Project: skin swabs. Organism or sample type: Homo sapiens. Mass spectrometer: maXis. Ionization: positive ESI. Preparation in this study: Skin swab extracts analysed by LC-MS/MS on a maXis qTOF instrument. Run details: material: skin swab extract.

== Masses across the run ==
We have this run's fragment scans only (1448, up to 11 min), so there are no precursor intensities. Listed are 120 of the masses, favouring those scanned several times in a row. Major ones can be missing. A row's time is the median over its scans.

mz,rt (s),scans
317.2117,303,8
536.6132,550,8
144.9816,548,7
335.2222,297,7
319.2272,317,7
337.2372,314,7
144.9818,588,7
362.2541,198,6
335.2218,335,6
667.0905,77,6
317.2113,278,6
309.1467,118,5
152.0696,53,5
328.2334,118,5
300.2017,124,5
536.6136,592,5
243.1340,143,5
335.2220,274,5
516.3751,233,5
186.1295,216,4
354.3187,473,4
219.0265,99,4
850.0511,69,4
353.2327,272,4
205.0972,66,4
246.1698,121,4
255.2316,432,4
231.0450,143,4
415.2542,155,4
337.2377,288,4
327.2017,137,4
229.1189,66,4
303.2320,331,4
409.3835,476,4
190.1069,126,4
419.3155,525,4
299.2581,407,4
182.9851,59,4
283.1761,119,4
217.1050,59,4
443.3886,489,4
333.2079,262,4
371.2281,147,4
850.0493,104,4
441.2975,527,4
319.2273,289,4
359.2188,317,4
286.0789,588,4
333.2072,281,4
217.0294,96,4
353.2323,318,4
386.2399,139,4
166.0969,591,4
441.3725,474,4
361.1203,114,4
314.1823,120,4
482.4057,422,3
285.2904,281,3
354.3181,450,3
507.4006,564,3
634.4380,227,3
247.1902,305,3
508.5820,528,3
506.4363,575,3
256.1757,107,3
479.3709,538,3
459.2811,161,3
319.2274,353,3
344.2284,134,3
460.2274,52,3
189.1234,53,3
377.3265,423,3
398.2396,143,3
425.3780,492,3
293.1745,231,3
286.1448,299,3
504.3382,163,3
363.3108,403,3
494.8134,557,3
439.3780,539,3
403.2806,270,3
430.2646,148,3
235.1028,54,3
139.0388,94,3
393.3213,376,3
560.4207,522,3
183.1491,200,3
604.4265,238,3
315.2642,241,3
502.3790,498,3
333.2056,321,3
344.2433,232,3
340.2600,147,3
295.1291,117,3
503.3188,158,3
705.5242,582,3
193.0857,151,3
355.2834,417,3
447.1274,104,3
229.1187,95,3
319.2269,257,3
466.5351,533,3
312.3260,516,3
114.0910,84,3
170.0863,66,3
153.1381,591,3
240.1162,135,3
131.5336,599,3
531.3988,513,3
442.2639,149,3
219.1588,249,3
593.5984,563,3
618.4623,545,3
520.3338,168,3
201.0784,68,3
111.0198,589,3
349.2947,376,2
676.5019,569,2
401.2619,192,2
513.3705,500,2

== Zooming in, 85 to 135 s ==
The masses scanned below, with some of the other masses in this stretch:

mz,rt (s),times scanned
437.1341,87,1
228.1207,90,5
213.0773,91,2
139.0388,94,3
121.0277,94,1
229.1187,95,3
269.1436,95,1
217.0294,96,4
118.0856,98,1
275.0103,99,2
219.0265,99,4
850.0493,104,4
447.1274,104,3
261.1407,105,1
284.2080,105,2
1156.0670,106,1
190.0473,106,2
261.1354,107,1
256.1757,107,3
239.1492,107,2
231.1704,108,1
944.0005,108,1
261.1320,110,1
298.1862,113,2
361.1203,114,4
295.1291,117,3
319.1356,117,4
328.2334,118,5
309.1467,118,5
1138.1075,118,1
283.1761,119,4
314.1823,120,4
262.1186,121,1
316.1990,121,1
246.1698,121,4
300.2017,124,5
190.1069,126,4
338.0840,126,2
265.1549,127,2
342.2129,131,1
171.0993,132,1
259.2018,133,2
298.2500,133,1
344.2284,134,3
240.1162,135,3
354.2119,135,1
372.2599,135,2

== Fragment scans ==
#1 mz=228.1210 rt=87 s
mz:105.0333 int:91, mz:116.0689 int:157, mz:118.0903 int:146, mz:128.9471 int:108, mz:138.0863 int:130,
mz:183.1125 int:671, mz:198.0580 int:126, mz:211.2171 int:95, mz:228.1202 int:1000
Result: The ion is C9H19NNaO4+. This ion alone may not settle the call.

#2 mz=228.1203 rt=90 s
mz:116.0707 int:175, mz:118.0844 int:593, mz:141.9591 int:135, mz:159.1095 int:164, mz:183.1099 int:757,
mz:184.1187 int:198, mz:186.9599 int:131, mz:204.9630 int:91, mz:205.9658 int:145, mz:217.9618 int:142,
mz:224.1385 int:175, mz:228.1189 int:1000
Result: The ion is C9H19NNaO4+. This ion alone may not settle the call.

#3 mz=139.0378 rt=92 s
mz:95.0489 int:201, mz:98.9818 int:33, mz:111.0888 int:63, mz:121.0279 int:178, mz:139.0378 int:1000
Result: Ion C7H7O3+, likely [M+H]+ of C7H6O3; structure open. A better scan would help confirm this. Confidence 0.90.
Assigned peaks: 95.0489 C6H7O+ loss of CO2; 121.0279 C7H5O2+ loss of H2O; 139.0378 C7H7O3+ precursor

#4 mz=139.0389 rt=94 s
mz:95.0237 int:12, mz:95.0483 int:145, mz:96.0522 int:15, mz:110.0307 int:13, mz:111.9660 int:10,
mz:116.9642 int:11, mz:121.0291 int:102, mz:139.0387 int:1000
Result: Ion C7H7O3+, likely [M+H]+ of C7H6O3; structure open. Confidence 0.96.
Assigned peaks: 95.0483 C6H7O+ loss of CO2; 121.0291 C7H5O2+ loss of H2O; 139.0387 C7H7O3+ precursor

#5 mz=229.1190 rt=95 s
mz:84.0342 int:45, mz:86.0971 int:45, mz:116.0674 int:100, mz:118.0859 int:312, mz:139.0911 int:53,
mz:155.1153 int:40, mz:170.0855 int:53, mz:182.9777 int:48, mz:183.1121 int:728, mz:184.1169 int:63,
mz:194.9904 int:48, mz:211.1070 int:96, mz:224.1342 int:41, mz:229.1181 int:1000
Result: [M+H]+ of C10H16N2O4; a weak lead is Pyroglutamylvaline, CC(C)C(NC(=O)C1CCC(=O)N1)C(=O)O or something close to it. A better scan would help confirm this. Confidence 0.57.
Assigned peaks: 86.0971 C5H12N+; 118.0859 C5H12NO2+; 183.1121 C9H15N2O2+ loss of CH2O2; 211.1070 C10H15N2O3+ loss of H2O; 229.1181 C10H17N2O4+ precursor

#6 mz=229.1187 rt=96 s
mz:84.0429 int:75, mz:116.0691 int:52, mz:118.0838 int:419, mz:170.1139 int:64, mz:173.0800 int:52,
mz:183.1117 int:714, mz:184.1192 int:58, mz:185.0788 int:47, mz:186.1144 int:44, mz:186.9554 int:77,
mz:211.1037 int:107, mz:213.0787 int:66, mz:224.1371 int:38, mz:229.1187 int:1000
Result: [M+H]+ of C10H16N2O4; a weak lead is Pyroglutamylvaline, CC(C)C(NC(=O)C1CCC(=O)N1)C(=O)O or something close to it. Confidence 0.58.
Assigned peaks: 84.0429 C4H6NO+; 116.0691 C5H10NO2+; 173.0800 C8H13O4+ loss of C2H4N2; 183.1117 C9H15N2O2+ loss of CH2O2; 185.0788 C9H13O4+ loss of CH4N2; 186.1144 C9H16NO3+ loss of HNCO; 229.1187 C10H17N2O4+ precursor

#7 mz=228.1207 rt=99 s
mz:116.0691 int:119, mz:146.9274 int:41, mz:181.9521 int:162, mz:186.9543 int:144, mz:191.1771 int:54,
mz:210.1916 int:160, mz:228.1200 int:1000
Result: The ion is C9H19NNaO4+. This ion alone may not settle the call.

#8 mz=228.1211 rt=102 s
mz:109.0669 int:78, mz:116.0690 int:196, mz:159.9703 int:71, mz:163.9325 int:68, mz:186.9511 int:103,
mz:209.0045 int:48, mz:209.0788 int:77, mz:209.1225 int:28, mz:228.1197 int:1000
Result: The ion is C9H19NNaO4+. This ion alone may not settle the call.

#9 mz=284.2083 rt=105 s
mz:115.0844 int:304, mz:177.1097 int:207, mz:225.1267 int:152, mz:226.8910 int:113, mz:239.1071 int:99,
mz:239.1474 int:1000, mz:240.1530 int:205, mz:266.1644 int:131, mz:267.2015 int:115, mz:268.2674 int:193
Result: Ion formula probably C12H30NO6+. A better scan would help confirm this.

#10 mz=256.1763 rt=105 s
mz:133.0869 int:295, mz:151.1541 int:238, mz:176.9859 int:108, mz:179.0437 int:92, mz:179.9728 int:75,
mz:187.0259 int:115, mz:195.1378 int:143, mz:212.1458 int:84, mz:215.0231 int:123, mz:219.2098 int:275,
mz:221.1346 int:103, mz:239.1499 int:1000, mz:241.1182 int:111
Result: Likely pentaethylene glycol, OCCOCCOCCOCCOCCO (C10H22O6, [M+NH4]+). A better scan would help confirm this. Confidence 0.80.
Assigned peaks: 133.0869 C6H13O3+ (*CCOCCOCCO); 239.1499 C10H23O6+ loss of NH3
Ranked candidates for C10H22O6 [M+NH4]+: pentaethylene glycol, OCCOCCOCCOCCOCCO (80%); other (20%)

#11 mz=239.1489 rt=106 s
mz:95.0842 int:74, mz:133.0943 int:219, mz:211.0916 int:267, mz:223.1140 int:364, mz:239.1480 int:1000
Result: Appears at about the same time as scan 10, and the two masses fit one molecule, C10H22O6, as [M+NH4]+ there and [M+H]+ here. That would make the ion C10H23O6+.

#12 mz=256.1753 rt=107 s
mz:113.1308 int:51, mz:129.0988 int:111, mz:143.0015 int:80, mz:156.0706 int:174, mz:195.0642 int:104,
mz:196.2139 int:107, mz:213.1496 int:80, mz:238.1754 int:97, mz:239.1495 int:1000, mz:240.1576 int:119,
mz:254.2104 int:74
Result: Likely pentaethylene glycol, OCCOCCOCCOCCOCCO (C10H22O6, [M+NH4]+). A better scan would help confirm this. Confidence 0.82.
Assigned peaks: 113.1308 C8H17+; 239.1495 C10H23O6+ loss of NH3
Ranked candidates for C10H22O6 [M+NH4]+: pentaethylene glycol, OCCOCCOCCOCCOCCO (82%); other (18%)

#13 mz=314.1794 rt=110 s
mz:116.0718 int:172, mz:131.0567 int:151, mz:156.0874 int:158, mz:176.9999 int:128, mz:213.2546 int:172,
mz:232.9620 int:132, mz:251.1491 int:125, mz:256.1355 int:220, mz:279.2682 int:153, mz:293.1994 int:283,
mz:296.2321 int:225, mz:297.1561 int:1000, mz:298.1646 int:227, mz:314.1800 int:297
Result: The ion is C12H28NO8+. A better scan would help confirm this.

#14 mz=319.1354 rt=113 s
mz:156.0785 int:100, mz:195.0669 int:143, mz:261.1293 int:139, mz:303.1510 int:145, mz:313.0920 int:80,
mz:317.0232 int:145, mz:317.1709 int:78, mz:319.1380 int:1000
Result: Ion formula probably C12H24NaO8+. This ion alone may not settle the call.

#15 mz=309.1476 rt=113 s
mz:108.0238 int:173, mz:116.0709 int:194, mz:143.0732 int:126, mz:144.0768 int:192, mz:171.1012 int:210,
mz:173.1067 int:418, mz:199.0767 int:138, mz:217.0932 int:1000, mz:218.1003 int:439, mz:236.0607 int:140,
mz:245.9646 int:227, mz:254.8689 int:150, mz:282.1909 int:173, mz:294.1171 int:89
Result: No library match. Tentative formulas, best first: C12H25N2O5S+ 0.12. Small ions: 116.0709 C5H10NO2+.

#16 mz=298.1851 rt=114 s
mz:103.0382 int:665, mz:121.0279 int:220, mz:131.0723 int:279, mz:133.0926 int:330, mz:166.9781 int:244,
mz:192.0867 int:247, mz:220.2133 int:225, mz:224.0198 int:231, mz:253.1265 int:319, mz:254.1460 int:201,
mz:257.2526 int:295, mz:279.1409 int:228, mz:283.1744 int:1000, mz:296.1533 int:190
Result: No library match. No formula scored well. Mass differences fit C2H7N to 253.1265.

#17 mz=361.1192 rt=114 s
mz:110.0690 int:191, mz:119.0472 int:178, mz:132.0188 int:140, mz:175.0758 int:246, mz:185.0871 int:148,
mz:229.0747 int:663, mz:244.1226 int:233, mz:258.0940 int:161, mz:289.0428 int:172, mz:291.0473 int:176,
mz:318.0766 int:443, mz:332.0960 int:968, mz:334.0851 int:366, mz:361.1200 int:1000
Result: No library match. No formula scored well. Mass differences fit C5H8O4 to 229.0747, C6H8O6 to 185.0871.

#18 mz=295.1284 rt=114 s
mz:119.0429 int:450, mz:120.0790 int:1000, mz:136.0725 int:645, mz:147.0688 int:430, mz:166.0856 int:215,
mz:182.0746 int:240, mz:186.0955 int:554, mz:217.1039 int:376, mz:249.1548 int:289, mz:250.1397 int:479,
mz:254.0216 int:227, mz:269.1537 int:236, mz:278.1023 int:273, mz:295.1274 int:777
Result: [M+H]+ of C14H18N2O5; a weak lead is Glutamylphenylalanine, NC(CCC(=O)NC(Cc1ccccc1)C(=O)O)C(=O)O or something close to it. Confidence 0.59. Class: Carboxylic acids and derivatives.
Assigned peaks: 120.0790 C8H10N+; 166.0856 C9H12NO2+; 278.1023 C14H16NO5+ loss of NH3; 295.1274 C14H19N2O5+ precursor
Ranked candidates for C14H18N2O5 [M+H]+: Glutamylphenylalanine, NC(CCC(=O)NC(Cc1ccccc1)C(=O)O)C(=O)O (43%); other (57%)

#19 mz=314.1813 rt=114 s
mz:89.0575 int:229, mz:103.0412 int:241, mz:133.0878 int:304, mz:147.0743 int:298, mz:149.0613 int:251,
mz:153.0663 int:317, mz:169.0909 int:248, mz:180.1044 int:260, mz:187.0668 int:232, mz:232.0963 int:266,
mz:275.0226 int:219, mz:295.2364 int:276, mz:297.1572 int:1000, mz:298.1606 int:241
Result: The ion is C12H28NO8+. A better scan would help confirm this.

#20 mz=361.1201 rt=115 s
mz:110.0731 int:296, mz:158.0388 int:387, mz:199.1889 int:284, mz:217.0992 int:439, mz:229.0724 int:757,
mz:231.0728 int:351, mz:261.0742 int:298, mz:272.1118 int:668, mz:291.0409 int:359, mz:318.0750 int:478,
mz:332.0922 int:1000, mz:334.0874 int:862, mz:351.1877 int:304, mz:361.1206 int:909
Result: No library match. No formula scored well. Mass differences fit C8H13NO5 to 158.0388.

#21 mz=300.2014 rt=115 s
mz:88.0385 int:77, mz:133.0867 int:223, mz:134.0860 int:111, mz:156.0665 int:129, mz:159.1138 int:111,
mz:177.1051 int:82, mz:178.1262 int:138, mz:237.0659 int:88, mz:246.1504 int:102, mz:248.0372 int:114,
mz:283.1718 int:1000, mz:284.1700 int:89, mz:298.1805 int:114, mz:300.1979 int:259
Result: Ion formula probably C12H30NO7+. This ion alone may not settle the call. Confidence 0.89.
Assigned peaks: 133.0867 C6H13O3+; 156.0665 C7H10NO3+; 283.1718 C12H27O7+ loss of NH3; 284.1700 C11H26NO7+ loss of CH4; 300.1979 C12H30NO7+ precursor

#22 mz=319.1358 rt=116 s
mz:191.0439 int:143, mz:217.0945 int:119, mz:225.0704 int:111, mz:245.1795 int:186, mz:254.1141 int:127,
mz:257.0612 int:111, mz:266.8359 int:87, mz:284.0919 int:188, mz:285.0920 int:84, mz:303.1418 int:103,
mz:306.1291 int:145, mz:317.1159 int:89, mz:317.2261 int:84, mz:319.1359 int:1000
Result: Ion formula probably C12H24NaO8+. This ion alone may not settle the call.

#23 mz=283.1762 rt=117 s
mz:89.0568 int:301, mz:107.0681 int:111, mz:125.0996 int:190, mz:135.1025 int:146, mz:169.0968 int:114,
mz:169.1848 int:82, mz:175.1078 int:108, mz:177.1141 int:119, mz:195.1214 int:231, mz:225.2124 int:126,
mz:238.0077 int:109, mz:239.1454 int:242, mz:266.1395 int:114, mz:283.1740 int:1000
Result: Ion formula probably C12H27O7+. Some main peaks are unassigned, so the spectrum may be mixed.

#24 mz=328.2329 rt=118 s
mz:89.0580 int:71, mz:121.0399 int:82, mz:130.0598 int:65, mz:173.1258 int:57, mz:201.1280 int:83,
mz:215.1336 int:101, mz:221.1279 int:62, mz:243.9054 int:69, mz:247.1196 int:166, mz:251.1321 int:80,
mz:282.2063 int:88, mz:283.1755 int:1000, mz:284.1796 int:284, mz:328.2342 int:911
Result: Ion formula probably C14H34NO7+. A better scan would help confirm this. Confidence 0.70.
Assigned peaks: 89.0580 C4H9O2+; 283.1755 C12H27O7+ loss of C2H7N; 328.2342 C14H34NO7+ precursor
Ranked candidates for C14H30O7 [M+NH4]+: CCOCCOCCOCCOCCOCCOCCO (38%); other (62%)

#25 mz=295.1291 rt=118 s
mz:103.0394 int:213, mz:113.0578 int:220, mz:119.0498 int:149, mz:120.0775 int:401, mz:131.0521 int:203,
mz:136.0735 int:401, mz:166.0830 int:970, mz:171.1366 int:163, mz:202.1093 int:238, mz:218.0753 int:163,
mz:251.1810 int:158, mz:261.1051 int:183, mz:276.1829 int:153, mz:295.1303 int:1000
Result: Ion C14H19N2O5+, likely [M+H]+ of C14H18N2O5; structure open. Confidence 0.89.
Assigned peaks: 103.0394 C4H7O3+; 113.0578 C6H9O2+; 119.0498 C8H7O+; 295.1303 C14H19N2O5+ precursor
Ranked candidates for C14H18N2O5 [M+H]+: Glutamylphenylalanine, NC(CCC(=O)NC(Cc1ccccc1)C(=O)O)C(=O)O (43%); CC(=O)NC(CO)C(=O)NC(Cc1ccccc1)C(=O)O (8%); 4-amino-4-[(1-carboxy-2-phenylethyl)carbamoyl]butanoic acid, NC(CCC(=O)O)C(=O)NC(Cc1ccccc1)C(=O)O (7%); other (42%)

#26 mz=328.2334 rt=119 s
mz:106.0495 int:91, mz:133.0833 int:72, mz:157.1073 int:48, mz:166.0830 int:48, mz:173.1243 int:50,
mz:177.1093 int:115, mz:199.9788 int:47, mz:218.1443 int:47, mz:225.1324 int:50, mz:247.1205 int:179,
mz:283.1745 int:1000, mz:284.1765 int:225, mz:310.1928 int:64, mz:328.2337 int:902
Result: Ion C14H34NO7+, likely [M+NH4]+ of C14H30O7; structure open. A better scan would help confirm this. Confidence 0.72.
Assigned peaks: 225.1324 C9H21O6+; 283.1745 C12H27O7+ loss of C2H7N; 328.2337 C14H34NO7+ precursor
Ranked candidates for C14H30O7 [M+NH4]+: CCOCCOCCOCCOCCOCCOCCO (44%); other (56%)

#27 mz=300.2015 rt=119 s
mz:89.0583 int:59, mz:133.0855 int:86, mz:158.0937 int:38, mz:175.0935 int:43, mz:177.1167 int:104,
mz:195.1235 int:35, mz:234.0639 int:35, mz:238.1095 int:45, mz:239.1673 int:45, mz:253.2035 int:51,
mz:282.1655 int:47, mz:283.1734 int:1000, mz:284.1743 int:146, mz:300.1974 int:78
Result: Ion formula probably C12H30NO7+. This ion alone may not settle the call. Confidence 0.88.
Assigned peaks: 89.0583 C4H9O2+; 133.0855 C6H13O3+; 283.1734 C12H27O7+ loss of NH3

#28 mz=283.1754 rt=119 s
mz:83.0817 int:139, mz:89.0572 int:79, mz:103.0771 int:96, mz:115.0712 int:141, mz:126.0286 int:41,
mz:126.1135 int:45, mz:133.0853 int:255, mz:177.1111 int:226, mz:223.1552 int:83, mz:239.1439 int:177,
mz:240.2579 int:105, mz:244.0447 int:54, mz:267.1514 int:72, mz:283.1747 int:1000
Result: Ion C12H27O7+, likely [M+H]+ of C12H26O7; structure open.

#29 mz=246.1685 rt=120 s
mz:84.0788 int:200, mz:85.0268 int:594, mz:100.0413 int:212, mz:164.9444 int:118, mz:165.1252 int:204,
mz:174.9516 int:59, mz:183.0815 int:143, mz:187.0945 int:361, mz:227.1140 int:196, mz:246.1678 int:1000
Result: Ion formula probably C12H24NO4+. Confidence 0.84.
Assigned peaks: 84.0788 C5H10N+; 85.0268 C4H5O2+; 165.1252 C11H17O+; 187.0945 C9H15O4+ loss of C3H9N; 246.1678 C12H24NO4+ precursor

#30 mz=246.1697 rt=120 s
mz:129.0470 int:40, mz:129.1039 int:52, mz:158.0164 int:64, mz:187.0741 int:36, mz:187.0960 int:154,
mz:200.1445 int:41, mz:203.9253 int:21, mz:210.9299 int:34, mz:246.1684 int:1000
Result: Ion formula probably C12H24NO4+.

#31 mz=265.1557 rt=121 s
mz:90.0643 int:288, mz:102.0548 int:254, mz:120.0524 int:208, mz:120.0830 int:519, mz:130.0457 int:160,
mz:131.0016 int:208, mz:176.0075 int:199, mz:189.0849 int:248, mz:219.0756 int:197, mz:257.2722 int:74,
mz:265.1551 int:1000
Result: Ion formula probably C14H21N2O3+. A better scan would help confirm this.

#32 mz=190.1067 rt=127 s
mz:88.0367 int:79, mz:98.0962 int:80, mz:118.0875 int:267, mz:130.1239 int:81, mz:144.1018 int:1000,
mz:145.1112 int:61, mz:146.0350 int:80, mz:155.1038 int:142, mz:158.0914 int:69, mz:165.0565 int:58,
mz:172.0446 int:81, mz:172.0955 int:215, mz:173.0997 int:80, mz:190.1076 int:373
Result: The ion is C8H16NO4+. Confidence 1.00. Class: Carboxylic acids and derivatives. Possibly formed in the source.
Assigned peaks: 98.0962 C6H12N+ loss of C2H4O4; 118.0875 C5H12NO2+ loss of C3H4O2; 144.1018 C7H14NO2+ loss of CH2O2; 172.0955 C8H14NO3+ loss of H2O; 190.1076 C8H16NO4+ precursor

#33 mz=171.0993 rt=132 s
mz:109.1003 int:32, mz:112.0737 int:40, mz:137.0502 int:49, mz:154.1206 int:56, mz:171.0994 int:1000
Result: The ion is C7H16NaO3+. This ion alone may not settle the call.

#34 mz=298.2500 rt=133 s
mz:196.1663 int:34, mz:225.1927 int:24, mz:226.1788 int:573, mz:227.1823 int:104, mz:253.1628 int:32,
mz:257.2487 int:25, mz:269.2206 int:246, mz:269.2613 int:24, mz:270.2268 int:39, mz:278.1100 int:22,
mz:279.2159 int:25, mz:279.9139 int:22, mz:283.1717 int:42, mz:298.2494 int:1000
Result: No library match. Tentative formulas, best first: C16H32N3O2+ 0.09.

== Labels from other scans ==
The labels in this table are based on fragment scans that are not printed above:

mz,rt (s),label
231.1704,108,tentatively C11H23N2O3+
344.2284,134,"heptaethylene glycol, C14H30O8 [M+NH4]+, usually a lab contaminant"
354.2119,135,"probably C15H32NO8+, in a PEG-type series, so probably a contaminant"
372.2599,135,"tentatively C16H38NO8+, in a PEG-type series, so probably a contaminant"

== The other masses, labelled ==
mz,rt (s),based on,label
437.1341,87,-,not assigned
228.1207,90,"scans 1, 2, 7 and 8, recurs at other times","probably C9H19NNaO4+ (perhaps background, or a peak's tail)"
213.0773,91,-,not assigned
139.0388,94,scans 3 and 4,probably C7H6O3 [M+H]+
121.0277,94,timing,probably [M+H-H2O]+ of the molecule that gives 139.0388 (C7H6O3)
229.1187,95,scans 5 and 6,"tentatively Pyroglutamylvaline or an isomer, C10H16N2O4 [M+H]+"
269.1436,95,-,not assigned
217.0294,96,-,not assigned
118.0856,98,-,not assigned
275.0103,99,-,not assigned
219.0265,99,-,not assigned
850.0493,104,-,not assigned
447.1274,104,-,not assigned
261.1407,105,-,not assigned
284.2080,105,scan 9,"tentatively C12H30NO6+, in a PEG-type series, so probably a contaminant"
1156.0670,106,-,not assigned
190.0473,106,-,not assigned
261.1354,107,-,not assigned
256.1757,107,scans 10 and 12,"likely pentaethylene glycol, C10H22O6 [M+NH4]+, usually a lab contaminant"
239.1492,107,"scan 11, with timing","probably [M+H]+ of the molecule that gives 256.1757 (likely pentaethylene glycol), usually a lab contaminant"
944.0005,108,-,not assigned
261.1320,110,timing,"probably [M+Na]+ of the molecule that gives 256.1757 (likely pentaethylene glycol), usually a lab contaminant"
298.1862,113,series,"probably a PEG-type polymer or detergent, in a series with steps of C2H4O"
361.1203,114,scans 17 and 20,not assigned
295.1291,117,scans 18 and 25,"tentatively Glutamylphenylalanine or an isomer, C14H18N2O5 [M+H]+"
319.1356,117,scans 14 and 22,tentatively C12H24NaO8+
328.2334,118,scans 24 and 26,"probably C14H30O7 [M+NH4]+, in a PEG-type series, so probably a contaminant"
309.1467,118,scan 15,not assigned
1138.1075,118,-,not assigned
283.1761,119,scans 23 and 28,"probably C12H26O7 [M+H]+, in a PEG-type series, so probably a contaminant"
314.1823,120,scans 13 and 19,probably C12H28NO8+
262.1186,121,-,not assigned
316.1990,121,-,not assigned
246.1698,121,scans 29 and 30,tentatively C12H24NO4+
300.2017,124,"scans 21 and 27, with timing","probably [M+NH4]+ of the molecule that gives 283.1761 (C12H26O7), in a PEG-type series, so probably a contaminant"
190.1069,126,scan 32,C8H16NO4+
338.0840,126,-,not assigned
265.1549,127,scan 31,tentatively C14H21N2O3+
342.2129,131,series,"probably a PEG-type polymer or detergent, in a series with steps of C2H4O"
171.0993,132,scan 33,probably C7H16NaO3+
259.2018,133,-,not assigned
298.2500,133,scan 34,not assigned
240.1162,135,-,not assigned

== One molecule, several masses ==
- At 94 s, 2 masses probably come from one molecule, C7H6O3: 139.0388 [M+H]+ and 121.0277 [M+H-H2O]+.
- At 107 s, 3 masses probably come from one molecule, likely pentaethylene glycol (C10H22O6), usually a lab contaminant: 256.1757 [M+NH4]+, 239.1492 [M+H]+ and 261.1320 [M+Na]+.
- At 119 s, 2 masses probably come from one molecule, C12H26O7, in a PEG-type series, so probably a contaminant: 283.1761 [M+H]+ and 300.2017 [M+NH4]+.